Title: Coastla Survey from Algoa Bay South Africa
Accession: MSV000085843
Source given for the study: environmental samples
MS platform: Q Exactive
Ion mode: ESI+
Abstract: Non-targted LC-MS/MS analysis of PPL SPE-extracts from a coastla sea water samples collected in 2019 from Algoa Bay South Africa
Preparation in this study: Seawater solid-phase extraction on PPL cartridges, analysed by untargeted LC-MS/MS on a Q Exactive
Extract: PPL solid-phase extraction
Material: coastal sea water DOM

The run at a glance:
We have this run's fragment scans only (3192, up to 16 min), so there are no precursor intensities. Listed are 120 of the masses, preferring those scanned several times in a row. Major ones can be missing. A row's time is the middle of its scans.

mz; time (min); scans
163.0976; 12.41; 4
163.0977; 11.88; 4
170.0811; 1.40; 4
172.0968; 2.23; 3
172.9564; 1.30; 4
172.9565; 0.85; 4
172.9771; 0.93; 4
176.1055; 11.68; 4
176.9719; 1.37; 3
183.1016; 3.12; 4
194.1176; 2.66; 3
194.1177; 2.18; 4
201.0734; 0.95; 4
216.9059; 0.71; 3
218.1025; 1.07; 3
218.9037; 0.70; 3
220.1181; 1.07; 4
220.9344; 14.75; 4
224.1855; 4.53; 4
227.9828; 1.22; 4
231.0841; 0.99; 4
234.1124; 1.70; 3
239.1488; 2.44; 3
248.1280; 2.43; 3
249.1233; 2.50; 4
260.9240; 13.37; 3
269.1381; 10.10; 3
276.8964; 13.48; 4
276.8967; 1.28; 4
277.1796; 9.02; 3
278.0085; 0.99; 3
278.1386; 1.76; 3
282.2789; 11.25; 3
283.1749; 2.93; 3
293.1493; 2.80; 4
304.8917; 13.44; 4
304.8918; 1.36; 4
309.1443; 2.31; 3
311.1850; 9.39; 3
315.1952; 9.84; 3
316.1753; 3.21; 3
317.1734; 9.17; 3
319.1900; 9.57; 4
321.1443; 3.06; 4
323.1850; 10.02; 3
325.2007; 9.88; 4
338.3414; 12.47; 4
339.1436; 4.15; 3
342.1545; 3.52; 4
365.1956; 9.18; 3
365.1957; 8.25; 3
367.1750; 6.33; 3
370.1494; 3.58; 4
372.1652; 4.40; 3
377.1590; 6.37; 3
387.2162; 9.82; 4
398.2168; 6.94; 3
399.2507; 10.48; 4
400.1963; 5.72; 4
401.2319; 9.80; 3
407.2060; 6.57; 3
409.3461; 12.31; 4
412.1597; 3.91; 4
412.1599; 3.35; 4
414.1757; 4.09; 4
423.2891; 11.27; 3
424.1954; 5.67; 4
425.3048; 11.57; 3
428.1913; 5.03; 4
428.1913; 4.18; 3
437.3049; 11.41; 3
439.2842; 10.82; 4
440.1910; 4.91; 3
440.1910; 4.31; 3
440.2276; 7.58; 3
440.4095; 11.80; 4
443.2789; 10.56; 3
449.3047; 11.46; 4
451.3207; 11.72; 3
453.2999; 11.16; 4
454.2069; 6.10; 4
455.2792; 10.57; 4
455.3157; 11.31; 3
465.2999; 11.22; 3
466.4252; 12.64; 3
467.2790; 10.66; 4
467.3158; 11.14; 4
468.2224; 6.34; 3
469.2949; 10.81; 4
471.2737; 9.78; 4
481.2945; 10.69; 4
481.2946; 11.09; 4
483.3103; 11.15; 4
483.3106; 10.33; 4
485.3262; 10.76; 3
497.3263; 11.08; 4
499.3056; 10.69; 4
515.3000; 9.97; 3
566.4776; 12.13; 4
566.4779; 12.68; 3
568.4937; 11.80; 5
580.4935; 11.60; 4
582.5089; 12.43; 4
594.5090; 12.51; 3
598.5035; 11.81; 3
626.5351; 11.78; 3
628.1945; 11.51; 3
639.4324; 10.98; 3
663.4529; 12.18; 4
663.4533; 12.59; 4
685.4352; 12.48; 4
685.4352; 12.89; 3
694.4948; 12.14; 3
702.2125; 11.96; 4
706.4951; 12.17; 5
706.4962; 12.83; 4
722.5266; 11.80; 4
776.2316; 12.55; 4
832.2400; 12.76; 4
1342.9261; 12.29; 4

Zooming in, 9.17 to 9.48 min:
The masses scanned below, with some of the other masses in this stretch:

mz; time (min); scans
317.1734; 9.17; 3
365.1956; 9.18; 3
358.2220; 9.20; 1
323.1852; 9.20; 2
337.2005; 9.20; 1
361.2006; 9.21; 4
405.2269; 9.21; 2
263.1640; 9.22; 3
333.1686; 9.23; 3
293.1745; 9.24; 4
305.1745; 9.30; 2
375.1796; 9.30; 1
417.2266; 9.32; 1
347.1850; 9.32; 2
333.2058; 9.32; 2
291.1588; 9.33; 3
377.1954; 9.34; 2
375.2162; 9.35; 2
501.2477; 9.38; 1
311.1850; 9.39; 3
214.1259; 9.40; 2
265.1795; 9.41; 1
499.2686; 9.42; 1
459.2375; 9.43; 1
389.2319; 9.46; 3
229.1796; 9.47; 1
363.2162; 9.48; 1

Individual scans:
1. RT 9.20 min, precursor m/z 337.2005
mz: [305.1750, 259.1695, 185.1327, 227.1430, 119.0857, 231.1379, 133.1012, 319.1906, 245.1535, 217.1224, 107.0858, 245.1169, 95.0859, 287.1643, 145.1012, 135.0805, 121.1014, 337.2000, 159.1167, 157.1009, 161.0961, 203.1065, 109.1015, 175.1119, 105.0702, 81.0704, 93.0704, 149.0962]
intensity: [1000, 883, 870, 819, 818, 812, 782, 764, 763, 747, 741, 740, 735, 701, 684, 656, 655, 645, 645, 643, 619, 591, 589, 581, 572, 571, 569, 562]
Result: Ion formula C19H29O5+; adduct and structure open. Confidence 1.00.
Peak assignments: 337.2000 precursor; 319.1906 C19H27O4+ (H2O lost); 305.1750 C18H25O4+ (CH4O lost); 287.1643 C18H23O3+; 259.1695 C17H23O2+ (C2H6O3 lost); 245.1535 C16H21O2+ (C3H8O3 lost); 231.1379 C15H19O2+; 227.1430 C16H19O+; 217.1224 C14H17O2+; 203.1065 C13H15O2+; 185.1327 C14H17+; 119.0857 C9H11+; 109.1015 C8H13+; 107.0858 C8H11+; 105.0702 C8H9+; 95.0859 C7H11+; 93.0704 C7H9+; 81.0704 C6H9+

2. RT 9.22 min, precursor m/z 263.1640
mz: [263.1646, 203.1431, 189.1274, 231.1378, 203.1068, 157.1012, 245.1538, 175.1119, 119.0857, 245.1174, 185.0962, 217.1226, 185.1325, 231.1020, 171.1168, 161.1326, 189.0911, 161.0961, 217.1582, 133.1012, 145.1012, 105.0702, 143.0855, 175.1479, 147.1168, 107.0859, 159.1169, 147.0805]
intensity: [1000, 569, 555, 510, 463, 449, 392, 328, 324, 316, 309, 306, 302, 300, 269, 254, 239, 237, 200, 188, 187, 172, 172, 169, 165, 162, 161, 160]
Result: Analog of Damsin (C=C1C(=O)OC2C1CCC(C)C1CCC(=O)C12C); mass difference +14.0157, +CH2. Ion C16H23O3+, neutral C16H22O3. The scaffold is a hypothesis.
Peak assignments: 263.1646 precursor; 245.1538 C16H21O2+ (H2O lost); 231.1378 C15H19O2+ (CH4O lost); 217.1582 C15H21O+ (CH2O2 lost); 203.1431 C14H19O+ (C2H4O2 lost); 203.1068 C13H15O2+ (C3H8O lost); 189.1274 C13H17O+ (C3H6O2 lost); 189.0911 C12H13O2+ (C4H10O lost); 185.1325 C14H17+ (C2H6O3 lost); 185.0962 C13H13O+; 175.1479 C13H19+ (C3H4O3 lost); 171.1168 C13H15+ (C3H8O3 lost); 161.1326 C12H17+; 147.1168 C11H15+; 147.0805 C10H11O+; 143.0855 C11H11+; 119.0857 C9H11+; 107.0859 C8H11+; 105.0702 C8H9+

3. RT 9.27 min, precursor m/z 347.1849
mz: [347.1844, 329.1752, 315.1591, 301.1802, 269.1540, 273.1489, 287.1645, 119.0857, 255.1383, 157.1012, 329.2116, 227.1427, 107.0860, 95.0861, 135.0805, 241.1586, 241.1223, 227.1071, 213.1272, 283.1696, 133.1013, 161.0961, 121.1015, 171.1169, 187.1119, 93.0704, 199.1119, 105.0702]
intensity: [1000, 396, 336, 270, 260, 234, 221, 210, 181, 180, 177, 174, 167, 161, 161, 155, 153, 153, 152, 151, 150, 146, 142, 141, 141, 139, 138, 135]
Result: Ion formula C20H27O5+; adduct and structure open. Confidence 1.00.
Peak assignments: 347.1844 precursor; 329.1752 C20H25O4+ (H2O lost); 315.1591 C19H23O4+ (CH4O lost); 301.1802 C19H25O3+ (CH2O2 lost); 287.1645 C18H23O3+ (C2H4O2 lost); 283.1696 C19H23O2+ (CH2O2 + H2O lost); 273.1489 C17H21O3+ (C3H6O2 lost); 269.1540 C18H21O2+ (C2H6O3 lost); 255.1383 C17H19O2+ (C3H8O3 lost); 241.1586 C17H21O+; 241.1223 C16H17O2+; 227.1427 C16H19O+; 227.1071 C15H15O2+; 213.1272 C15H17O+; 199.1119 C14H15O+; 171.1169 C13H15+; 119.0857 C9H11+; 107.0860 C8H11+; 105.0702 C8H9+; 95.0861 C7H11+; 93.0704 C7H9+

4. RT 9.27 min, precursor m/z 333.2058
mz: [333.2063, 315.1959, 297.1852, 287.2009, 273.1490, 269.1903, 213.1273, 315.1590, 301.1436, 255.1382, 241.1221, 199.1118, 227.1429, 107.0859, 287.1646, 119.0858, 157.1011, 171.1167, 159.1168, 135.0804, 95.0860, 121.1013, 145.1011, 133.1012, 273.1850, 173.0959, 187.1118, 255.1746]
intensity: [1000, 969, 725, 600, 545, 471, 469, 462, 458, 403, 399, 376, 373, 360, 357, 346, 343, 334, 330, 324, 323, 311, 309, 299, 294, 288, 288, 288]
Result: Ion formula C20H29O4+; adduct and structure open. Confidence 1.00.
Peak assignments: 333.2063 precursor; 315.1959 C20H27O3+ (H2O lost); 297.1852 C20H25O2+ (2 H2O lost); 287.2009 C19H27O2+ (CH2O2 lost); 287.1646 C18H23O3+ (C2H6O lost); 273.1850 C18H25O2+ (C2H4O2 lost); 273.1490 C17H21O3+ (C3H8O lost); 269.1903 C19H25O+ (CH2O2 + H2O lost); 255.1746 C18H23O+ (C2H6O3 lost); 255.1382 C17H19O2+; 227.1429 C16H19O+; 213.1273 C15H17O+; 199.1118 C14H15O+; 171.1167 C13H15+; 119.0858 C9H11+; 107.0859 C8H11+; 95.0860 C7H11+

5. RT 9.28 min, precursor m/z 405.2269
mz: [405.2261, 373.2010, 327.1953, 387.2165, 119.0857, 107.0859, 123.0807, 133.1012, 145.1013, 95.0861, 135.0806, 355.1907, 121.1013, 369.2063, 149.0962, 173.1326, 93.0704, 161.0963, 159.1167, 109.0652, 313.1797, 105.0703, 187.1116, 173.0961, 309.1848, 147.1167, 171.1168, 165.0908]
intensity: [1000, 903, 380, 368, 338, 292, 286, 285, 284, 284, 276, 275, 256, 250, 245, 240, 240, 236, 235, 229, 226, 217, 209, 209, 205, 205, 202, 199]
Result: Ion formula C23H33O6+; adduct and structure open. Confidence 1.00.
Peak assignments: 405.2261 precursor; 387.2165 C23H31O5+ (H2O lost); 373.2010 C22H29O5+ (CH4O lost); 369.2063 C23H29O4+ (2 H2O lost); 355.1907 C22H27O4+; 327.1953 C21H27O3+ (C2H6O3 lost); 313.1797 C20H25O3+ (C3H8O3 lost); 309.1848 C21H25O2+; 173.1326 C13H17+; 171.1168 C13H15+; 165.0908 C10H13O2+; 147.1167 C11H15+; 119.0857 C9H11+; 109.0652 C7H9O+; 107.0859 C8H11+; 105.0703 C8H9+; 95.0861 C7H11+; 93.0704 C7H9+

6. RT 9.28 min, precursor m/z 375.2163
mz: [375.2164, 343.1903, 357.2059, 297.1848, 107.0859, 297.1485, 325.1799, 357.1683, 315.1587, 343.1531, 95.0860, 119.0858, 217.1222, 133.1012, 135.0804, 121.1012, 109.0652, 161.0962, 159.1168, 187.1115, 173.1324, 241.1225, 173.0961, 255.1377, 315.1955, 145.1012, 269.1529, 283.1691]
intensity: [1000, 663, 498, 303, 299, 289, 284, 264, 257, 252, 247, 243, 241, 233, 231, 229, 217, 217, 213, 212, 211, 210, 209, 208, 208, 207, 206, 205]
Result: Ion formula C22H31O5+; adduct and structure open. Confidence 1.00.
Peak assignments: 375.2164 precursor; 357.2059 C22H29O4+ (H2O lost); 343.1903 C21H27O4+ (CH4O lost); 325.1799 C21H25O3+; 315.1955 C20H27O3+ (C2H4O2 lost); 315.1587 C19H23O4+ (C3H8O lost); 297.1848 C20H25O2+ (C2H6O3 lost); 297.1485 C19H21O3+; 283.1691 C19H23O2+ (C3H8O3 lost); 269.1529 C18H21O2+; 255.1377 C17H19O2+; 241.1225 C16H17O2+; 217.1222 C14H17O2+; 173.1324 C13H17+; 119.0858 C9H11+; 109.0652 C7H9O+; 107.0859 C8H11+; 95.0860 C7H11+

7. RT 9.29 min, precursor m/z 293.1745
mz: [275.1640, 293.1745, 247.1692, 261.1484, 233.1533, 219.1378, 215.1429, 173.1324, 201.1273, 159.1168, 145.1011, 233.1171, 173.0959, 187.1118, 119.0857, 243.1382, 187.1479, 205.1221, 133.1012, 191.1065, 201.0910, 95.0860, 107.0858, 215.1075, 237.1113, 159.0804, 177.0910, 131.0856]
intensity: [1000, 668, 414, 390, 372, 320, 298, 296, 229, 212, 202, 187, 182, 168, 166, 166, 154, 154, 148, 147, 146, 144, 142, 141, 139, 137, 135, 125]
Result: Ion formula C17H25O4+; adduct and structure open. Confidence 1.00.
Peak assignments: 293.1745 precursor; 275.1640 C17H23O3+ (H2O lost); 261.1484 C16H21O3+ (CH4O lost); 247.1692 C16H23O2+ (CH2O2 lost); 243.1382 C16H19O2+; 237.1113 C13H17O4+ (C4H8 lost); 233.1533 C15H21O2+ (C2H4O2 lost); 233.1171 C14H17O3+ (C3H8O lost); 219.1378 C14H19O2+ (C3H6O2 lost); 215.1429 C15H19O+ (C2H6O3 lost); 215.1075 C14H15O2+; 205.1221 C13H17O2+ (C4H8O2 lost); 201.1273 C14H17O+ (C3H8O3 lost); 191.1065 C12H15O2+; 187.1479 C14H19+; 177.0910 C11H13O2+; 173.1324 C13H17+; 159.0804 C11H11O+; 131.0856 C10H11+; 119.0857 C9H11+; 107.0858 C8H11+; 95.0860 C7H11+

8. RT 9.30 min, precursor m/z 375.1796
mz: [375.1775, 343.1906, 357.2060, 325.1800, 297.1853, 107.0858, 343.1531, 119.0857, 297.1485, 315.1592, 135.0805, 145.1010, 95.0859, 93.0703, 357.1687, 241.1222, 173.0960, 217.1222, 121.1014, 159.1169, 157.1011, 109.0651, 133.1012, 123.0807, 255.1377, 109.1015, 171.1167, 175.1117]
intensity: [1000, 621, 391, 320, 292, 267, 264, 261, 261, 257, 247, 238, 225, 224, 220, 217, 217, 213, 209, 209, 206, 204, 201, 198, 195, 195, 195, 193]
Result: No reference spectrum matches. No confident formula. Neutral losses: H2O to 357.1687, CH4O to 343.1531, C2H4O2 to 315.1592. By mass alone: 171.1167 C13H15+, 119.0857 C9H11+, 109.1015 C8H13+, 109.0651 C7H9O+, 107.0858 C8H11+, 95.0859 C7H11+, 93.0703 C7H9+.

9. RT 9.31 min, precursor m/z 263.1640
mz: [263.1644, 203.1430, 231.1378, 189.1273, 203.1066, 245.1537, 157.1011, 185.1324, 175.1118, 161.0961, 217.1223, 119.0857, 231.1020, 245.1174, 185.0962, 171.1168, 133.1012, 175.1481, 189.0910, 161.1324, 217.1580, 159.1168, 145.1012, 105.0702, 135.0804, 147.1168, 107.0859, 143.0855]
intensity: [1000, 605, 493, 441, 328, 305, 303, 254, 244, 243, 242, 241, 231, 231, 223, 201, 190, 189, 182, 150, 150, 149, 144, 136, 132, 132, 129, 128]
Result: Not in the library, but it fragments like Damsin (C=C1C(=O)OC2C1CCC(C)C1CCC(=O)C12C) offset by +14.0157 = +CH2. Likely C16H22O3, observed as [M+H]+. The formula is firmer than the structure.
Peak assignments: 263.1644 precursor; 245.1537 C16H21O2+ (H2O lost); 231.1378 C15H19O2+ (CH4O lost); 217.1580 C15H21O+ (CH2O2 lost); 203.1430 C14H19O+ (C2H4O2 lost); 203.1066 C13H15O2+ (C3H8O lost); 189.1273 C13H17O+ (C3H6O2 lost); 189.0910 C12H13O2+ (C4H10O lost); 185.1324 C14H17+ (C2H6O3 lost); 185.0962 C13H13O+; 175.1481 C13H19+ (C3H4O3 lost); 171.1168 C13H15+ (C3H8O3 lost); 161.1324 C12H17+; 147.1168 C11H15+; 143.0855 C11H11+; 119.0857 C9H11+; 107.0859 C8H11+; 105.0702 C8H9+

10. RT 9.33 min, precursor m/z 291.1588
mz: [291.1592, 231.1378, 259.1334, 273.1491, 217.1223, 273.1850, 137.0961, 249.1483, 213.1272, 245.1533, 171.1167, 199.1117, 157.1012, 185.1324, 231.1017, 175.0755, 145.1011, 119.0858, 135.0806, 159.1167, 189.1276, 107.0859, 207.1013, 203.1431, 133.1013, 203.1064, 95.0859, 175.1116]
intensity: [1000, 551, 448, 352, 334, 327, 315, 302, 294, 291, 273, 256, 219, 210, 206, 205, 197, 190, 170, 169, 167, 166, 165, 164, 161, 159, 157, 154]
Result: Ion formula C17H23O4+; adduct and structure open. Confidence 1.00.
Peak assignments: 291.1592 precursor; 273.1491 C17H21O3+ (H2O lost); 259.1334 C16H19O3+ (CH4O lost); 249.1483 C15H21O3+ (C2H2O lost); 245.1533 C16H21O2+ (CH2O2 lost); 231.1378 C15H19O2+ (C2H4O2 lost); 231.1017 C14H15O3+ (C3H8O lost); 217.1223 C14H17O2+ (C3H6O2 lost); 213.1272 C15H17O+ (C2H6O3 lost); 207.1013 C12H15O3+ (C5H8O lost); 203.1431 C14H19O+ (C3H4O3 lost); 203.1064 C13H15O2+ (C4H8O2 lost); 199.1117 C14H15O+ (C3H8O3 lost); 189.1276 C13H17O+; 185.1324 C14H17+; 175.0755 C11H11O2+; 171.1167 C13H15+; 137.0961 C9H13O+; 119.0858 C9H11+; 107.0859 C8H11+; 95.0859 C7H11+

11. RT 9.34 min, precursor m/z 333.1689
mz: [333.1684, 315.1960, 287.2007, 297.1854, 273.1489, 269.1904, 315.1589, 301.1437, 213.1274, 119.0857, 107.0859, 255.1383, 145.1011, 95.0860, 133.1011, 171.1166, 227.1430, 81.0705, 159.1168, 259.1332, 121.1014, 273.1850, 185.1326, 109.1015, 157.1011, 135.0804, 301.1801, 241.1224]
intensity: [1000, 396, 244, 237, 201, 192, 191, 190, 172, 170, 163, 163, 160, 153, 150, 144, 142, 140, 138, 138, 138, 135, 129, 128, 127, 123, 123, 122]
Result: Ion formula C19H25O5+; adduct and structure open. Confidence 1.00.
Peak assignments: 333.1684 precursor; 315.1589 C19H23O4+ (H2O lost); 301.1437 C18H21O4+ (CH4O lost); 273.1489 C17H21O3+ (C2H4O2 lost); 259.1332 C16H19O3+ (C3H6O2 lost); 255.1383 C17H19O2+ (C2H6O3 lost); 241.1224 C16H17O2+ (C3H8O3 lost); 227.1430 C16H19O+; 213.1274 C15H17O+; 185.1326 C14H17+; 171.1166 C13H15+; 119.0857 C9H11+; 109.1015 C8H13+; 107.0859 C8H11+; 95.0860 C7H11+; 81.0705 C6H9+

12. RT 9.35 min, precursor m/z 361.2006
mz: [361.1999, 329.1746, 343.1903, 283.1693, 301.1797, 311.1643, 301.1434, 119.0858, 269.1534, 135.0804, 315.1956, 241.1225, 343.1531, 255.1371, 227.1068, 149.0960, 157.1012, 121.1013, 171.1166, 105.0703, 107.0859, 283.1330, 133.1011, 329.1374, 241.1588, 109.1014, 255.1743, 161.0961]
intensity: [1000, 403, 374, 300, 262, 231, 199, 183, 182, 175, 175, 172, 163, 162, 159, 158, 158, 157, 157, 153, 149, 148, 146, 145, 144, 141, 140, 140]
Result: Ion formula C21H29O5+; adduct and structure open. Confidence 1.00.
Peak assignments: 361.1999 precursor; 343.1903 C21H27O4+ (H2O lost); 329.1746 C20H25O4+ (CH4O lost); 315.1956 C20H27O3+ (CH2O2 lost); 311.1643 C20H23O3+; 301.1797 C19H25O3+ (C2H4O2 lost); 301.1434 C18H21O4+ (C3H8O lost); 283.1693 C19H23O2+ (C2H6O3 lost); 283.1330 C18H19O3+; 269.1534 C18H21O2+ (C3H8O3 lost); 255.1743 C18H23O+; 255.1371 C17H19O2+; 241.1588 C17H21O+; 241.1225 C16H17O2+; 227.1068 C15H15O2+; 171.1166 C13H15+; 119.0858 C9H11+; 109.1014 C8H13+; 107.0859 C8H11+; 105.0703 C8H9+

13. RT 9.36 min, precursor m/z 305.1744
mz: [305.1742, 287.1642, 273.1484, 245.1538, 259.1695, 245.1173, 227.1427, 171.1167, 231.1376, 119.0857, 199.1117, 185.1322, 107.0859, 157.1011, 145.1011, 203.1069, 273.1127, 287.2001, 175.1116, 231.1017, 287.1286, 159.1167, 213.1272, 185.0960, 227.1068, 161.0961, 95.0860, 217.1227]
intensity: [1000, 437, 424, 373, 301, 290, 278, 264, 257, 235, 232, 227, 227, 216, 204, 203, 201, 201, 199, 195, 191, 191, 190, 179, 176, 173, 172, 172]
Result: Ion formula C18H25O4+; adduct and structure open. Confidence 1.00.
Peak assignments: 305.1742 precursor; 287.1642 C18H23O3+ (H2O lost); 273.1484 C17H21O3+ (CH4O lost); 259.1695 C17H23O2+ (CH2O2 lost); 245.1538 C16H21O2+ (C2H4O2 lost); 245.1173 C15H17O3+ (C3H8O lost); 231.1376 C15H19O2+ (C3H6O2 lost); 231.1017 C14H15O3+ (C4H10O lost); 227.1427 C16H19O+ (C2H6O3 lost); 227.1068 C15H15O2+; 217.1227 C14H17O2+ (C4H8O2 lost); 213.1272 C15H17O+ (C3H8O3 lost); 203.1069 C13H15O2+; 199.1117 C14H15O+; 185.1322 C14H17+; 185.0960 C13H13O+; 171.1167 C13H15+; 119.0857 C9H11+; 107.0859 C8H11+; 95.0860 C7H11+

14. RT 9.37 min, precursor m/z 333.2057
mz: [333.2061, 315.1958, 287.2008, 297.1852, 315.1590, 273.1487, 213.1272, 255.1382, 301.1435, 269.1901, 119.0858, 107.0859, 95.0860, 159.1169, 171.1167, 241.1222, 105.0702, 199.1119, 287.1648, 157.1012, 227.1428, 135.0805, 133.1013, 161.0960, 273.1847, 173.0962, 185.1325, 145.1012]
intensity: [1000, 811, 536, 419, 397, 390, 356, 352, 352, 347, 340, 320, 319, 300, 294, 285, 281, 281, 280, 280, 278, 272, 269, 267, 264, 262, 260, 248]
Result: Ion formula C20H29O4+; adduct and structure open. Confidence 1.00.
Peak assignments: 333.2061 precursor; 315.1958 C20H27O3+ (H2O lost); 297.1852 C20H25O2+ (2 H2O lost); 287.2008 C19H27O2+ (CH2O2 lost); 287.1648 C18H23O3+ (C2H6O lost); 273.1847 C18H25O2+ (C2H4O2 lost); 273.1487 C17H21O3+ (C3H8O lost); 269.1901 C19H25O+ (CH2O2 + H2O lost); 255.1382 C17H19O2+; 227.1428 C16H19O+; 213.1272 C15H17O+; 199.1119 C14H15O+; 185.1325 C14H17+; 171.1167 C13H15+; 119.0858 C9H11+; 107.0859 C8H11+; 105.0702 C8H9+; 95.0860 C7H11+

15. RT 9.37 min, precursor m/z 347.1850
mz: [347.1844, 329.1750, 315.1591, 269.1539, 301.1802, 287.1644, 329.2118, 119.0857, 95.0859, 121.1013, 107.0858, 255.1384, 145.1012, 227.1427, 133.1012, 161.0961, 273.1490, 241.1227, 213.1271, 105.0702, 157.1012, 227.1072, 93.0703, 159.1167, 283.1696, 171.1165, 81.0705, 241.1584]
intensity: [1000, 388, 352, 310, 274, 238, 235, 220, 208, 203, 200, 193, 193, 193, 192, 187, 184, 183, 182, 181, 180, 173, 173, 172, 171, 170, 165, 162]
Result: Ion formula C20H27O5+; adduct and structure open. Confidence 1.00.
Peak assignments: 347.1844 precursor; 329.1750 C20H25O4+ (H2O lost); 315.1591 C19H23O4+ (CH4O lost); 301.1802 C19H25O3+ (CH2O2 lost); 287.1644 C18H23O3+ (C2H4O2 lost); 283.1696 C19H23O2+ (CH2O2 + H2O lost); 273.1490 C17H21O3+ (C3H6O2 lost); 269.1539 C18H21O2+ (C2H6O3 lost); 255.1384 C17H19O2+ (C3H8O3 lost); 241.1584 C17H21O+; 241.1227 C16H17O2+; 227.1427 C16H19O+; 227.1072 C15H15O2+; 213.1271 C15H17O+; 171.1165 C13H15+; 119.0857 C9H11+; 107.0858 C8H11+; 105.0702 C8H9+; 95.0859 C7H11+; 93.0703 C7H9+; 81.0705 C6H9+

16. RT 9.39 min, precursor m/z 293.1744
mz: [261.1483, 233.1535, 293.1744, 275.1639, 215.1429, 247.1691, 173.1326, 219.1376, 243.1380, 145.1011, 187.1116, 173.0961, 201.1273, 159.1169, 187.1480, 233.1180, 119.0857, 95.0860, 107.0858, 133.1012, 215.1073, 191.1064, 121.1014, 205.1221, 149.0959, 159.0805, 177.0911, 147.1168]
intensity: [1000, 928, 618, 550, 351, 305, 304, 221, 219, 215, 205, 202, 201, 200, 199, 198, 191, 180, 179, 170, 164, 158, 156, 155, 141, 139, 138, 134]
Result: Ion formula C17H25O4+; adduct and structure open. Confidence 1.00.
Peak assignments: 293.1744 precursor; 275.1639 C17H23O3+ (H2O lost); 261.1483 C16H21O3+ (CH4O lost); 247.1691 C16H23O2+ (CH2O2 lost); 243.1380 C16H19O2+; 233.1535 C15H21O2+ (C2H4O2 lost); 233.1180 C14H17O3+ (C3H8O lost); 219.1376 C14H19O2+ (C3H6O2 lost); 215.1429 C15H19O+ (C2H6O3 lost); 215.1073 C14H15O2+; 205.1221 C13H17O2+ (C4H8O2 lost); 201.1273 C14H17O+ (C3H8O3 lost); 191.1064 C12H15O2+; 187.1480 C14H19+; 177.0911 C11H13O2+; 173.1326 C13H17+; 159.0805 C11H11O+; 147.1168 C11H15+; 119.0857 C9H11+; 107.0858 C8H11+; 95.0860 C7H11+

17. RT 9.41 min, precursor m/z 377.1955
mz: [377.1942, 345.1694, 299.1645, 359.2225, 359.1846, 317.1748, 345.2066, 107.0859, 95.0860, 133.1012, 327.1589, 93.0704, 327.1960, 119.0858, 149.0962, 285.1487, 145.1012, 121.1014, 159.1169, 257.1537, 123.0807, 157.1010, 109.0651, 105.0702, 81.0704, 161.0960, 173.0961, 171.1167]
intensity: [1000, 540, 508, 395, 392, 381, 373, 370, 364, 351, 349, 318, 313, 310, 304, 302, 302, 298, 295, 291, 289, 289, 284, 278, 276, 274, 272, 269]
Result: Ion formula C21H29O6+; adduct and structure open. Confidence 0.98.
Peak assignments: 377.1942 precursor; 359.1846 C21H27O5+ (H2O lost); 345.1694 C20H25O5+ (CH4O lost); 327.1589 C20H23O4+; 317.1748 C19H25O4+ (C2H4O2 lost); 299.1645 C19H23O3+ (C2H6O3 lost); 285.1487 C18H21O3+ (C3H8O3 lost); 257.1537 C17H21O2+; 171.1167 C13H15+; 119.0858 C9H11+; 109.0651 C7H9O+; 107.0859 C8H11+; 105.0702 C8H9+; 95.0860 C7H11+; 93.0704 C7H9+; 81.0704 C6H9+

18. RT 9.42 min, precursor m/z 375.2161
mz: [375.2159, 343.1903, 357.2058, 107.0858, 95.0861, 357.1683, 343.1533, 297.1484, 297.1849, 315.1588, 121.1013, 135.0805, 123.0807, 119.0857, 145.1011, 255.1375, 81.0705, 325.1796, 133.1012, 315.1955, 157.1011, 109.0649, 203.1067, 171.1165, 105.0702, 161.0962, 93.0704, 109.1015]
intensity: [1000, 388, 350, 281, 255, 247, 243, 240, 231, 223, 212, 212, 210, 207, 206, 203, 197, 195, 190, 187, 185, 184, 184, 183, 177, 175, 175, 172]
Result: Ion formula C22H31O5+; adduct and structure open. Confidence 1.00.
Peak assignments: 375.2159 precursor; 357.2058 C22H29O4+ (H2O lost); 343.1903 C21H27O4+ (CH4O lost); 325.1796 C21H25O3+; 315.1955 C20H27O3+ (C2H4O2 lost); 315.1588 C19H23O4+ (C3H8O lost); 297.1849 C20H25O2+ (C2H6O3 lost); 297.1484 C19H21O3+; 255.1375 C17H19O2+; 203.1067 C13H15O2+; 171.1165 C13H15+; 119.0857 C9H11+; 109.1015 C8H13+; 109.0649 C7H9O+; 107.0858 C8H11+; 105.0702 C8H9+; 95.0861 C7H11+; 93.0704 C7H9+; 81.0705 C6H9+

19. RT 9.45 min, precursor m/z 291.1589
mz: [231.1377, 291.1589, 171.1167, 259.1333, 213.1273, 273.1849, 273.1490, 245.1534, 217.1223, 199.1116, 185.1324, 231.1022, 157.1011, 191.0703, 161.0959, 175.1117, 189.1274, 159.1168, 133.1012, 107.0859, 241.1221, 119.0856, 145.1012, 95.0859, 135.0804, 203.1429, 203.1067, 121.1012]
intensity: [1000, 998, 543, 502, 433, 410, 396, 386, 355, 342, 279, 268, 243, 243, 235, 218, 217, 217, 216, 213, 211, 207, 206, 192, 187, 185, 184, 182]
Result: Ion formula C17H23O4+; adduct and structure open. Confidence 1.00.
Peak assignments: 291.1589 precursor; 273.1490 C17H21O3+ (H2O lost); 259.1333 C16H19O3+ (CH4O lost); 245.1534 C16H21O2+ (CH2O2 lost); 241.1221 C16H17O2+; 231.1377 C15H19O2+ (C2H4O2 lost); 231.1022 C14H15O3+ (C3H8O lost); 217.1223 C14H17O2+ (C3H6O2 lost); 213.1273 C15H17O+ (C2H6O3 lost); 203.1429 C14H19O+ (C3H4O3 lost); 203.1067 C13H15O2+ (C4H8O2 lost); 199.1116 C14H15O+ (C3H8O3 lost); 191.0703 C11H11O3+; 189.1274 C13H17O+; 185.1324 C14H17+; 171.1167 C13H15+; 119.0856 C9H11+; 107.0859 C8H11+; 95.0859 C7H11+

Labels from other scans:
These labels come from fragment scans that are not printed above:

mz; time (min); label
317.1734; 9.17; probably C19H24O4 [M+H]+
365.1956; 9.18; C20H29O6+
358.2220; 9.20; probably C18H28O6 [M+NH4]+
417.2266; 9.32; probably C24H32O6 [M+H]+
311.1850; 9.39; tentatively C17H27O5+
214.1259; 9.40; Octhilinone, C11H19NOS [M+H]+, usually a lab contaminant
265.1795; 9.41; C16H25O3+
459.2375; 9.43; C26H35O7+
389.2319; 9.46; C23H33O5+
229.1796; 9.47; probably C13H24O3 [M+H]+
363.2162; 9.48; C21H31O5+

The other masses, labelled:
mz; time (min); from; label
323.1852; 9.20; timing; probably [M+H-H2O]+ of the molecule that gives 358.2220 (C18H28O6)
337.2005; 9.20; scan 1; C19H29O5+
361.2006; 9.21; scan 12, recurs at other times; C21H29O5+ (perhaps background, or a peak's tail)
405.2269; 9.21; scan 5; C23H33O6+
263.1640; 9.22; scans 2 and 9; probably C16H22O3 [M+H]+
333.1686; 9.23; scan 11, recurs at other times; C19H25O5+ (perhaps background, or a peak's tail)
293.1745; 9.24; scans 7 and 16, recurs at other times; C17H25O4+ (perhaps background, or a peak's tail)
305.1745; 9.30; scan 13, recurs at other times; C18H25O4+ (perhaps background, or a peak's tail)
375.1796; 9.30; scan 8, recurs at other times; unlabelled (perhaps background, or a peak's tail)
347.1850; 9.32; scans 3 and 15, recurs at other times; C20H27O5+ (perhaps background, or a peak's tail)
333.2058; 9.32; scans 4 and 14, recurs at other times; C20H29O4+ (perhaps background, or a peak's tail)
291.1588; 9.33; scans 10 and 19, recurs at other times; C17H23O4+ (perhaps background, or a peak's tail)
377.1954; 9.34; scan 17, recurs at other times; C21H29O6+ (perhaps background, or a peak's tail)
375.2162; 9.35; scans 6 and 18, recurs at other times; C22H31O5+ (perhaps background, or a peak's tail)
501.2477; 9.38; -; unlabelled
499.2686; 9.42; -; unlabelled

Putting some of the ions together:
- At 9.20 min, 2 masses probably come from one molecule, C18H28O6: 358.2220 [M+NH4]+ and 323.1852 [M+H-H2O]+.